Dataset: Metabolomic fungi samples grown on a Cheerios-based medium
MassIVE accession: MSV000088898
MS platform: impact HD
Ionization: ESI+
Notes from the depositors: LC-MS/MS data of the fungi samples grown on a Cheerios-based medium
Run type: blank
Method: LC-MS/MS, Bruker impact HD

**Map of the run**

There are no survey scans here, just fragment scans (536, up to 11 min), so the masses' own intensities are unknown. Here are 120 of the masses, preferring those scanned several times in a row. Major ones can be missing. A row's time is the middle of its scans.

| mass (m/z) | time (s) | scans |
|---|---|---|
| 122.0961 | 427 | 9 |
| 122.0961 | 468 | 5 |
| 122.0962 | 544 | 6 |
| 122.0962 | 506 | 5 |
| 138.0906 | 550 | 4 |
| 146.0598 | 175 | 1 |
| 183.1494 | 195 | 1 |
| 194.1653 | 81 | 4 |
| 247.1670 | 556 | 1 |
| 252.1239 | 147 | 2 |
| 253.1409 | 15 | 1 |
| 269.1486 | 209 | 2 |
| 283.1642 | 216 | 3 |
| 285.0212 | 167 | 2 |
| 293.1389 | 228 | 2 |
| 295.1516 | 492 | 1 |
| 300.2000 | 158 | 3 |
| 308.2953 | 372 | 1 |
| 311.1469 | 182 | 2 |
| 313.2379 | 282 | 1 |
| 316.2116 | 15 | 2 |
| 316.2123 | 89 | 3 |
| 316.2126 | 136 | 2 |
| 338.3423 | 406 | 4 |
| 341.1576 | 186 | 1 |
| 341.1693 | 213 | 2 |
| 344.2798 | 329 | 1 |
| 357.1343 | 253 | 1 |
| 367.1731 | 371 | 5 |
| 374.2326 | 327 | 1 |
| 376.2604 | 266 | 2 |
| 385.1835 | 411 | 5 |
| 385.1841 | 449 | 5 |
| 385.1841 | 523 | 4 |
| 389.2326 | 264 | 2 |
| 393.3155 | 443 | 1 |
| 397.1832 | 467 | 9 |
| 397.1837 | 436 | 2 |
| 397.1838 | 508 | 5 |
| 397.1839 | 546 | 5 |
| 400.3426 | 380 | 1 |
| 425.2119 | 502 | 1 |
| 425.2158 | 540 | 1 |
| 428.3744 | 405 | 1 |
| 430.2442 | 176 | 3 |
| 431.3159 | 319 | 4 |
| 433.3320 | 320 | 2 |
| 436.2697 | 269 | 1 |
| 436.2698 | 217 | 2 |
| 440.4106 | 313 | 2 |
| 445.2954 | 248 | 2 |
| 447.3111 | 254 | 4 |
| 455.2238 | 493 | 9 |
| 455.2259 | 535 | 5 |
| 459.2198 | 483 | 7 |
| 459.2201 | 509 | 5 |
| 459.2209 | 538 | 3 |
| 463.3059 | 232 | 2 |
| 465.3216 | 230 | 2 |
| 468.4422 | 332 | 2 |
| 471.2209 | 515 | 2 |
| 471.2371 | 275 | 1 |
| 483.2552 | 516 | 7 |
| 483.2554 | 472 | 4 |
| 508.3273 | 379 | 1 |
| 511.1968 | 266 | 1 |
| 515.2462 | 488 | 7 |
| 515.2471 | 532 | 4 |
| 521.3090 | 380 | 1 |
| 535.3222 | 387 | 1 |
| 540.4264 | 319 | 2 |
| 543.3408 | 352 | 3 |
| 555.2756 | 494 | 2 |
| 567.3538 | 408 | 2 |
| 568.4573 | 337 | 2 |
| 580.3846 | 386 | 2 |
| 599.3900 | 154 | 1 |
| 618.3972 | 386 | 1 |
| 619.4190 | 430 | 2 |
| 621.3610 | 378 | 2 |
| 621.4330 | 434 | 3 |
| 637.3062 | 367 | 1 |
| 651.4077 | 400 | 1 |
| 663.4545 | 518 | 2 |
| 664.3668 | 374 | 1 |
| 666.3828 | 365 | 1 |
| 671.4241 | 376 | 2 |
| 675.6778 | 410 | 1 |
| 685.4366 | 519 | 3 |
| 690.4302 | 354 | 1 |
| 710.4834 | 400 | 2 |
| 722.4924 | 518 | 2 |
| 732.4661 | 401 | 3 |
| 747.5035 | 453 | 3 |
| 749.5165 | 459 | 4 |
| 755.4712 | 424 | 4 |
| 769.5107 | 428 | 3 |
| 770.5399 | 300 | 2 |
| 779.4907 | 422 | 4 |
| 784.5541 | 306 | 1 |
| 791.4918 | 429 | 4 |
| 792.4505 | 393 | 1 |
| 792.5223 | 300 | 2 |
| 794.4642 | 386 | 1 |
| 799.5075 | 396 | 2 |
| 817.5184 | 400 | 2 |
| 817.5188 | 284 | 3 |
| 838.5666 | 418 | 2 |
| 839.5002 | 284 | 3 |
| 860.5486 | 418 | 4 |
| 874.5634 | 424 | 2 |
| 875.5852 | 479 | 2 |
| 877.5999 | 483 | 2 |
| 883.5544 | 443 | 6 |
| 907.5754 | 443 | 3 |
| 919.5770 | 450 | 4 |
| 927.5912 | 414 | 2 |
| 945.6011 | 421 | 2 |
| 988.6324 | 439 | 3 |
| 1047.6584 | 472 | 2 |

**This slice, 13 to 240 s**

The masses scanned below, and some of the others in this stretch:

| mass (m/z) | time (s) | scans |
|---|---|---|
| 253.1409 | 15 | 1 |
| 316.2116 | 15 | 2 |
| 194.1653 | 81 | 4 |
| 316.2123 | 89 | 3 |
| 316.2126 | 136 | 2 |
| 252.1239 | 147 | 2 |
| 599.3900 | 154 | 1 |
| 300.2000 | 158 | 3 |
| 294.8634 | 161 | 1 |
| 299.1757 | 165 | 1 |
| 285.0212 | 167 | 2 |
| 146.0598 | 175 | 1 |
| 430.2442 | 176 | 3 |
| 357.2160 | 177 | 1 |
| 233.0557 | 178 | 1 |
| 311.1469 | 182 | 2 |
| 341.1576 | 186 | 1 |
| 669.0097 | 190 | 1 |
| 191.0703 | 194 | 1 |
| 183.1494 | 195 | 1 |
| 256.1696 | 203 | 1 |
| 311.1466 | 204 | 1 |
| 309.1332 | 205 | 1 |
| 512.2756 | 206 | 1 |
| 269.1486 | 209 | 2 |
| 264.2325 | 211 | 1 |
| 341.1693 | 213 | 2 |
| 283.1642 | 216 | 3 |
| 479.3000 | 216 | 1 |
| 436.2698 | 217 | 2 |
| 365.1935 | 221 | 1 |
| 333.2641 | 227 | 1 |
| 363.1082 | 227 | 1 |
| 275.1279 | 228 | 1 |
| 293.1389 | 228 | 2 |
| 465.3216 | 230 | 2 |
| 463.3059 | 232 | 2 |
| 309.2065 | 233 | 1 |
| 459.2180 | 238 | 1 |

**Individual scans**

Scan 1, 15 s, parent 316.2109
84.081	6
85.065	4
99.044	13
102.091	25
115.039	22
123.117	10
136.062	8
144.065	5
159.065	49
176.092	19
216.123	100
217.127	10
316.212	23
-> Tentatively COC(=O)CCC(=O)OCCN1C(C)(C)CC(O)CC1(C)C or a related isomer (C16H29NO5, [M+H]+).
Fragment ions:
84.081 C5H10N+
85.065 C5H9O+
99.044 C5H7O2+
102.091 C5H12NO+
115.039 C5H7O3+
123.117 C9H15+ (loss of C7H15NO5)
144.065 C6H10NO3+ (loss of C10H20O2)
159.065 C7H11O4+ (loss of C9H19NO)
176.092 C7H14NO4+ (loss of C9H16O)
216.123 C10H18NO4+ (loss of C6H12O)
316.212 C16H30NO5+ (precursor)
Candidates for C16H29NO5 [M+H]+, with the chance of each:
COC(=O)CCC(=O)OCCN1C(C)(C)CC(O)CC1(C)C: 38%
C=C(CC(=O)OC)OOCCN1C(C)(C)CC(O)CC1(C)C: 6%
COC(=O)CCC(=O)OCCN1C(C)(C)CCC(O)C1(C)C: 3%
other: 53%

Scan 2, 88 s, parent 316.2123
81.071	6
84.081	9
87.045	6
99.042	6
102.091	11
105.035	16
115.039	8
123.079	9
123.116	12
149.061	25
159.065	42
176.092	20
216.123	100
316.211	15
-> [M+H]+ of C16H29NO5; best candidate, uncertain: COC(=O)CCC(=O)OCCN1C(C)(C)CC(O)CC1(C)C.
Fragment ions:
81.071 C6H9+
84.081 C5H10N+
102.091 C5H12NO+
115.039 C5H7O3+
123.079 C8H11O+ (loss of C8H19NO4)
123.116 C9H15+ (loss of C7H15NO5)
159.065 C7H11O4+ (loss of C9H19NO)
176.092 C7H14NO4+ (loss of C9H16O)
216.123 C10H18NO4+ (loss of C6H12O)
316.211 C16H30NO5+ (precursor)
Candidates for C16H29NO5 [M+H]+, with the chance of each:
COC(=O)CCC(=O)OCCN1C(C)(C)CC(O)CC1(C)C: 52%
C=C(CC(=O)OC)OOCCN1C(C)(C)CC(O)CC1(C)C: 6%
COC(=O)CCC(=O)OCCN1C(C)(C)CCC(O)C1(C)C: 3%
other: 39%

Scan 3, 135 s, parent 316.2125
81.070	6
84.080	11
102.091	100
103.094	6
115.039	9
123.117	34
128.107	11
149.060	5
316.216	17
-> Likely formula C16H29NO5 ([M+H]+, ion C16H30NO5+).
Fragment ions:
81.070 C6H9+
84.080 C5H10N+
102.091 C5H12NO+
115.039 C5H7O3+
123.117 C9H15+ (loss of C7H15NO5)
128.107 C7H14NO+ (loss of C9H16O4)
149.060 C9H9O2+
Candidates for C16H29NO5 [M+H]+, with the chance of each:
COC(=O)CCC(=O)OCCN1C(C)(C)CC(O)CC1(C)C: 11%
CC1(C)CC(OC(=O)CCCC(=O)O)CC(C)(C)N1CCO (in silico): 3%
COC(=O)CCC(=O)OC1CC(C)(C)N(CCO)C(C)(C)C1 (in silico): 3%
other: 83%

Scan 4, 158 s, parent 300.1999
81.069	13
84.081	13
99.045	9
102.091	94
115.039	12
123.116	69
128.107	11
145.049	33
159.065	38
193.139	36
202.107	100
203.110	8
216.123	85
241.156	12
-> Likely magnesium adduct ion: MgC12H31NO4Na+.

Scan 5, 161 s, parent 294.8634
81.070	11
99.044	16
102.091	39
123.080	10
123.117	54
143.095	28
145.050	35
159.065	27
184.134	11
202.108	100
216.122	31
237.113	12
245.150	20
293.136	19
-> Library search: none. Formula: undetermined. By mass alone: 81.070 C6H9+.

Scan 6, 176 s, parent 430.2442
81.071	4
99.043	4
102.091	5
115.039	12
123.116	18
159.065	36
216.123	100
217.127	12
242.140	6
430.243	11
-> Likely COC(=O)CCC(=O)OCCN1C(C)(C)CC(OC(=O)CCC(=O)OC)CC1(C)C (C21H35NO8, [M+H]+). Class: Carboxylic acids and derivatives.
Fragment ions:
99.043 C5H7O2+
102.091 C5H12NO+
115.039 C5H7O3+ from *C(=O)CCC(=O)OC
123.116 C9H15+
159.065 C7H11O4+ from *CCOC(=O)CCC(=O)OC
216.123 C10H18NO4+
242.140 C12H20NO4+ (loss of C9H16O4)
430.243 C21H36NO8+ (precursor)
Candidates for C21H35NO8 [M+H]+, with the chance of each:
COC(=O)CCC(=O)OCCN1C(C)(C)CC(OC(=O)CCC(=O)OC)CC1(C)C: 78%
other: 22%

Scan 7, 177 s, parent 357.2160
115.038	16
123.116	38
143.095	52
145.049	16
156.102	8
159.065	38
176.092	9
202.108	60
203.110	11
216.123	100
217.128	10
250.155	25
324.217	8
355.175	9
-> Likely magnesium adduct ion: MgC17H34N2O2Cl+.

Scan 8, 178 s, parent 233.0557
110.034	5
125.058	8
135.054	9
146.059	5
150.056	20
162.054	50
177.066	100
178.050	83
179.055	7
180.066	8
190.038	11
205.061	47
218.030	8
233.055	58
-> Likely formula C11H8N2O4 ([M+H]+, ion C11H9N2O4+).
Fragment ions:
135.054 C7H7N2O+ (loss of C4H2O3)
146.059 C9H8NO+ (loss of C2HNO3)
162.054 C9H8NO2+ (loss of C2HNO2)
177.066 C9H9N2O2+ (loss of C2O2)
178.050 C9H8NO3+ (loss of C2HNO)
205.061 C10H9N2O3+ (loss of CO)
233.055 C11H9N2O4+ (precursor)

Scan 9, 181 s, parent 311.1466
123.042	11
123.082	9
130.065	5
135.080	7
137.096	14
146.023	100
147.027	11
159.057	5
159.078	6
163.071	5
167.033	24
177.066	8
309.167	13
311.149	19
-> Ion formula probably C16H23O6+. A better scan would help confirm this. Some main peaks are unassigned, so the spectrum may be mixed.

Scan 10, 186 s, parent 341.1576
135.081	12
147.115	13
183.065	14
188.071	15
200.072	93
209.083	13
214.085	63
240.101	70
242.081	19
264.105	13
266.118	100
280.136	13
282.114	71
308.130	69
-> Ion formula probably C17H25O7+. A better scan would help confirm this. Some main peaks are unassigned, so the spectrum may be mixed.

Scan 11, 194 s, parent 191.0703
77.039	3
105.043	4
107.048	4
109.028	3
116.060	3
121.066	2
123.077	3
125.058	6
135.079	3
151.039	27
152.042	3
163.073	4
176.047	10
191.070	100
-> [M+H]+ of C11H10O3; best candidate, uncertain: Altechromone A, Cc1cc(=O)c2c(C)cc(O)cc2o1. Class: Benzopyrans.
Fragment ions:
77.039 C6H5+ (loss of C5H6O3)
107.048 C7H7O+ (loss of C4H4O2)
109.028 C6H5O2+ (loss of C5H6O)
121.066 C8H9O+ (loss of C3H2O2)
135.079 C9H11O+ (loss of C2O2)
151.039 C8H7O3+ (loss of C3H4)
191.070 C11H11O3+ (precursor)
Candidates for C11H10O3 [M+H]+, with the chance of each:
Altechromone A, Cc1cc(=O)c2c(C)cc(O)cc2o1: 51%
7-Hydroxy-3,5-dimethyl-1H-isochromen-1-one, Cc1cc2c(C)cc(O)cc2c(=O)o1: 7%
6-hydroxy-2,7-dimethylchromen-4-one, Cc1cc(=O)c2cc(O)c(C)cc2o1: 7%
7-hydroxy-2,8-dimethylchromen-4-one, Cc1cc(=O)c2ccc(O)c(C)c2o1: 7%
other: 28%

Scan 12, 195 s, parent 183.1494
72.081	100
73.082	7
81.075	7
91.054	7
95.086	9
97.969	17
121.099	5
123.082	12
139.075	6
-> The ion is C10H19N2O+. A better scan would help confirm this.
Fragment ions:
72.081 C4H10N+ (loss of C6H9NO)
91.054 C7H7+
95.086 C7H11+ (loss of C3H8N2O)

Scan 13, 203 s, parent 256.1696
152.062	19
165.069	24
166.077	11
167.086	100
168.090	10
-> The ion is C17H22NO+.
Fragment ions:
167.086 C13H11+ (loss of C4H11NO)

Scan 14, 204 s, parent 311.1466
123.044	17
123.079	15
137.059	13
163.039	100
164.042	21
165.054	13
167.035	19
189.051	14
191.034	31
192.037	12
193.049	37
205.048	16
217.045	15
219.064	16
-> Likely formula C16H22O6 ([M+H]+, ion C16H23O6+). A better scan would help confirm this.
Fragment ions:
123.079 C8H11O+ (loss of C8H12O5)
163.039 C9H7O3+ (loss of C7H16O3)
165.054 C9H9O3+ (loss of C7H14O3)
193.049 C10H9O4+ (loss of C6H14O2)

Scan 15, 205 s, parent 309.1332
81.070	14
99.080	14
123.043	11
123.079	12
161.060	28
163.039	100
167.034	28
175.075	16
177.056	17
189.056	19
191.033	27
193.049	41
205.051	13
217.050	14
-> [M+H]+ of C16H20O6. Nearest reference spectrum 5,13,15-trihydroxy-9-methyl-10-oxabicyclo[10.4.0]hexadeca-1(12),13,15-triene-3,11-dione, CC1CCCC(O)CC(=O)Cc2cc(O)cc(O)c2C(=O)O1; the fit is partial, so an isomer is as likely. (Phenylpropanoids and polyketides > Macrolides and analogues).
Fragment ions:
81.070 C6H9+
161.060 C10H9O2+ (loss of C6H12O4)
163.039 C9H7O3+ (loss of C7H14O3)
167.034 C8H7O4+ (loss of C8H14O2)
175.075 C11H11O2+ (loss of C5H10O4)
189.056 C11H9O3+ (loss of C5H12O3)
191.033 C10H7O4+ (loss of C6H14O2)
193.049 C10H9O4+ (loss of C6H12O2)
205.051 C11H9O4+ (loss of C5H12O2)

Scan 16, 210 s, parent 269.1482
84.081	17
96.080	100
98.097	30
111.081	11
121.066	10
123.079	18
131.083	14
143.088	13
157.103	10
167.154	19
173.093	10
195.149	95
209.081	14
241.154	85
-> Ion formula probably C13H21N2O4+.
Fragment ions:
84.081 C5H10N+ (loss of C8H11NO4)
96.080 C6H10N+ (loss of C7H11NO4)
98.097 C6H12N+ (loss of C7H9NO4)
111.081 C7H11O+ (loss of C6H10N2O3)
121.066 C8H9O+ (loss of C5H12N2O3)
167.154 C10H19N2+ (loss of C3H2O4)
173.093 C7H13N2O3+ (loss of C6H8O)
195.149 C11H19N2O+ (loss of C2H2O3)
241.154 C12H21N2O3+ (loss of CO)

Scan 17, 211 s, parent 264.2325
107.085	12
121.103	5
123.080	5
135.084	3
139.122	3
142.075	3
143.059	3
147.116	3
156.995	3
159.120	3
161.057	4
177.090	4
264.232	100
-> Ion formula probably C17H30NO+.

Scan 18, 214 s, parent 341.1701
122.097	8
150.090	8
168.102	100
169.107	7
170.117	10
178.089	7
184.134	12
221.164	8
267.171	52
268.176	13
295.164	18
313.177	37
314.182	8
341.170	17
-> Likely formula C16H24N2O6 ([M+H]+, ion C16H25N2O6+).
Fragment ions:
122.097 C8H12N+
150.090 C9H12NO+ (loss of C7H13NO5)
168.102 C9H14NO2+ (loss of C7H11NO4)
170.117 C9H16NO2+ (loss of C7H9NO4)
221.164 C13H21N2O+ (loss of C3H4O5)
267.171 C14H23N2O3+ (loss of C2H2O3)
295.164 C15H23N2O4+ (loss of CH2O2)
313.177 C15H25N2O5+ (loss of CO)
341.170 C16H25N2O6+ (precursor)

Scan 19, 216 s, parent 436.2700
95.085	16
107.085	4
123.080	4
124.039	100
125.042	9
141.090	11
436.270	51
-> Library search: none. Tentative formulas, best first: C24H38NO6+ 0.52. Under C24H38NO6+: fragments: 141.090 C8H13O2+, 123.080 C8H11O+, 107.085 C8H11+, 95.085 C7H11+.

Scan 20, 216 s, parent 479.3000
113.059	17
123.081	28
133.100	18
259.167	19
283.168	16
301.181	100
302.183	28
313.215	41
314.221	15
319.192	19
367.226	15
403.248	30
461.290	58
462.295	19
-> Ion formula probably C27H43O7+.
Fragment ions:
113.059 C6H9O2+
123.081 C8H11O+
133.100 C10H13+
301.181 C19H25O3+ (loss of C8H18O4)
313.215 C21H29O2+ (loss of C6H14O5)
319.192 C19H27O4+ (loss of C8H16O3)
367.226 C24H31O3+
403.248 C24H35O5+ (loss of C3H8O2)
461.290 C27H41O6+ (loss of H2O)

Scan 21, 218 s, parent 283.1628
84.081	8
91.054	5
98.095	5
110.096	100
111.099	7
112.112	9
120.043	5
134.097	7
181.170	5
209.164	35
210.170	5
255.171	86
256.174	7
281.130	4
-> Likely formula C14H22N2O4 ([M+H]+, ion C14H23N2O4+). Class: Carboxylic acids and derivatives.
Fragment ions:
84.081 C5H10N+ (loss of C9H13NO4)
91.054 C7H7+ (loss of C7H16N2O4)
98.095 C6H12N+ (loss of C8H11NO4)
110.096 C7H12N+ (loss of C7H11NO4)
112.112 C7H14N+ (loss of C7H9NO4)
120.043 C7H6NO+ (loss of C7H17NO3)
134.097 C9H12N+ (loss of C5H11NO4)
181.170 C11H21N2+ (loss of C3H2O4)
209.164 C12H21N2O+ (loss of C2H2O3)
255.171 C13H23N2O3+ (loss of CO)

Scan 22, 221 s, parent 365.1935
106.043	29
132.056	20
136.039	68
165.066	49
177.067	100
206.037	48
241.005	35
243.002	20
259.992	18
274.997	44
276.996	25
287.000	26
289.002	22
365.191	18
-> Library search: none. Formula: undetermined.

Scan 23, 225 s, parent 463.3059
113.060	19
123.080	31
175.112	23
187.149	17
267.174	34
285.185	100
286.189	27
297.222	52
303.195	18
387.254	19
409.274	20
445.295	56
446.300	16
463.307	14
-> Likely formula C27H42O6 ([M+H]+, ion C27H43O6+). Class: Steroids and steroid derivatives.
Fragment ions:
113.060 C6H9O2+
123.080 C8H11O+
175.112 C12H15O+
187.149 C14H19+
285.185 C19H25O2+ (loss of C8H18O4)
297.222 C21H29O+ (loss of C6H14O5)
303.195 C19H27O3+ (loss of C8H16O3)
387.254 C24H35O4+ (loss of C3H8O2)
409.274 C27H37O3+ (loss of 3 H2O)
445.295 C27H41O5+ (loss of H2O)
463.307 C27H43O6+ (precursor)

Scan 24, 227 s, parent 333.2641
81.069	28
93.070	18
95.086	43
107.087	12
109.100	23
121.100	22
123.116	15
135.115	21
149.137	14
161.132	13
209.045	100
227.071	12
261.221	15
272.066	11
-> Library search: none. Formula: undetermined. By mass alone: 123.116 C9H15+, 95.086 C7H11+, 93.070 C7H9+.

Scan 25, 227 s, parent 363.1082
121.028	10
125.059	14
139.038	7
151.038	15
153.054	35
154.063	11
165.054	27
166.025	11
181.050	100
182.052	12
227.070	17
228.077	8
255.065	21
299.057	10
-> Likely formula C18H18O8 ([M+H]+, ion C18H19O8+).
Fragment ions:
121.028 C7H5O2+
125.059 C7H9O2+
139.038 C7H7O3+
151.038 C8H7O3+
153.054 C8H9O3+
165.054 C9H9O3+ (loss of C9H10O5)
181.050 C9H9O4+ (loss of C9H10O4)
227.070 C14H11O3+ (loss of C4H8O5)
255.065 C15H11O4+ (loss of C3H8O4)

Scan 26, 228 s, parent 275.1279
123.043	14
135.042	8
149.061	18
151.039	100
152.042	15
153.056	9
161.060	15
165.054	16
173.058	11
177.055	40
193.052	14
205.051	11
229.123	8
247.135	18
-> The ion is C16H19O4+.
Fragment ions:
135.042 C8H7O2+ (loss of C8H12O2)
149.061 C9H9O2+ (loss of C7H10O2)
151.039 C8H7O3+ (loss of C8H12O)
161.060 C10H9O2+ (loss of C6H10O2)
165.054 C9H9O3+ (loss of C7H10O)
177.055 C10H9O3+ (loss of C6H10O)
205.051 C11H9O4+ (loss of C5H10)
229.123 C15H17O2+ (loss of CH2O2)

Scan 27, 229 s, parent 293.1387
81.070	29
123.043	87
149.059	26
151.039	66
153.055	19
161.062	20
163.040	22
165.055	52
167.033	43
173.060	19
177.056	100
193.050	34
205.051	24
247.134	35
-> The ion is C16H21O5+.
Fragment ions:
81.070 C6H9+
149.059 C9H9O2+ (loss of C7H12O3)
151.039 C8H7O3+ (loss of C8H14O2)
153.055 C8H9O3+ (loss of C8H12O2)
165.055 C9H9O3+ (loss of C7H12O2)
167.033 C8H7O4+ (loss of C8H14O)
173.060 C11H9O2+ (loss of C5H12O3)
193.050 C10H9O4+ (loss of C6H12O)
205.051 C11H9O4+ (loss of C5H12O)
247.134 C15H19O3+ (loss of CH2O2)

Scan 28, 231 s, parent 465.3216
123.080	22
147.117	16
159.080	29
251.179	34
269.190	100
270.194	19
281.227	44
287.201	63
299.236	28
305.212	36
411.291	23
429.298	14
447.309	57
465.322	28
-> Likely formula C27H44O6 ([M+H]+, ion C27H45O6+).
Fragment ions:
123.080 C8H11O+
147.117 C11H15+
159.080 C11H11O+
251.179 C19H23+
287.201 C19H27O2+ (loss of C8H18O4)
299.236 C21H31O+ (loss of C6H14O5)
305.212 C19H29O3+ (loss of C8H16O3)
411.291 C27H39O3+ (loss of 3 H2O)
429.298 C27H41O4+ (loss of 2 H2O)
447.309 C27H43O5+ (loss of H2O)
465.322 C27H45O6+ (precursor)
Candidates for C27H44O6 [M+H]+, with the chance of each:
atroviolacegenin, CC1C2C(CC3C4CC(O)C5CC(O)C(O)CC5(C)C4CCC32C)OC12CCC(CO)CO2: 10%
other: 90%

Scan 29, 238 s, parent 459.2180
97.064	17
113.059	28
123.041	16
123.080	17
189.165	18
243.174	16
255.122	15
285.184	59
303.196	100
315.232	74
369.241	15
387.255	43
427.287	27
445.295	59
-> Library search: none. Formula: undetermined.

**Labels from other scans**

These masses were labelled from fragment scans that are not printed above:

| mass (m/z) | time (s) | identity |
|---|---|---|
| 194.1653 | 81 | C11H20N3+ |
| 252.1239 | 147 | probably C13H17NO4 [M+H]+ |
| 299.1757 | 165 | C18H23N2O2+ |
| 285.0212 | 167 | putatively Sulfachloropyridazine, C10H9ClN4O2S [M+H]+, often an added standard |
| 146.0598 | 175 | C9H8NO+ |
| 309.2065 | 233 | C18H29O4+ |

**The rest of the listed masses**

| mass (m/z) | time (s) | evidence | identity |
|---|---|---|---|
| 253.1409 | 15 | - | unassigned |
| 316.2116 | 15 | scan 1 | tentatively COC(=O)CCC(=O)OCCN1C(C)(C)CC(O)CC1(C)C or an isomer, C16H29NO5 [M+H]+, usually a lab contaminant |
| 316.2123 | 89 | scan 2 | tentatively COC(=O)CCC(=O)OCCN1C(C)(C)CC(O)CC1(C)C, C16H29NO5 [M+H]+, usually a lab contaminant |
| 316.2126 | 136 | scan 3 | probably C16H29NO5 [M+H]+ |
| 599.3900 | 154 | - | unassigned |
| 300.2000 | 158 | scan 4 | probably a magnesium adduct ion |
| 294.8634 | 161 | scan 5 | unassigned |
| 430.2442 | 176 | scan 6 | likely COC(=O)CCC(=O)OCCN1C(C)(C)CC(OC(=O)CCC(=O)OC)CC1(C)C, C21H35NO8 [M+H]+, usually a lab contaminant |
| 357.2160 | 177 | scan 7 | probably a magnesium adduct ion |
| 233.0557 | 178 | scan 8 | probably C11H8N2O4 [M+H]+ |
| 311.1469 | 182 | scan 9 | tentatively C16H23O6+ (the spectrum may be mixed) |
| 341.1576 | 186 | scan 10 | tentatively C17H25O7+ (the spectrum may be mixed) |
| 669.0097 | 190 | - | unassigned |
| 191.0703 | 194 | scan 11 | tentatively Altechromone A, C11H10O3 [M+H]+ |
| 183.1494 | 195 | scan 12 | probably C10H19N2O+ |
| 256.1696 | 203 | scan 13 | C17H22NO+ |
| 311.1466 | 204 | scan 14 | probably C16H22O6 [M+H]+ |
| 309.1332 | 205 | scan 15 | tentatively 5,13,15-trihydroxy-9-methyl-10-oxabicyclo[10.4.0]hexadeca-1(12),13,15-triene-3,11-dione or an isomer, C16H20O6 [M+H]+ |
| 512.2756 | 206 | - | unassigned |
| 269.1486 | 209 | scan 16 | tentatively C13H21N2O4+ |
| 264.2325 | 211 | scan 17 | tentatively C17H30NO+ |
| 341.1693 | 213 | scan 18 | probably C16H24N2O6 [M+H]+ |
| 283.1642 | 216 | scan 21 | probably C14H22N2O4 [M+H]+ |
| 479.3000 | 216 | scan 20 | tentatively C27H43O7+ |
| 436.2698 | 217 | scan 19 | unassigned |
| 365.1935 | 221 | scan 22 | unassigned |
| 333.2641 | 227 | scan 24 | unassigned |
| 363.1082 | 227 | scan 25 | probably C18H18O8 [M+H]+ |
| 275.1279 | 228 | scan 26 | C16H19O4+ |
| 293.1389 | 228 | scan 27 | C16H21O5+ |
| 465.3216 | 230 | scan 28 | probably C27H44O6 [M+H]+ |
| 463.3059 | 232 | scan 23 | probably C27H42O6 [M+H]+ |
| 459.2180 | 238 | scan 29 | unassigned |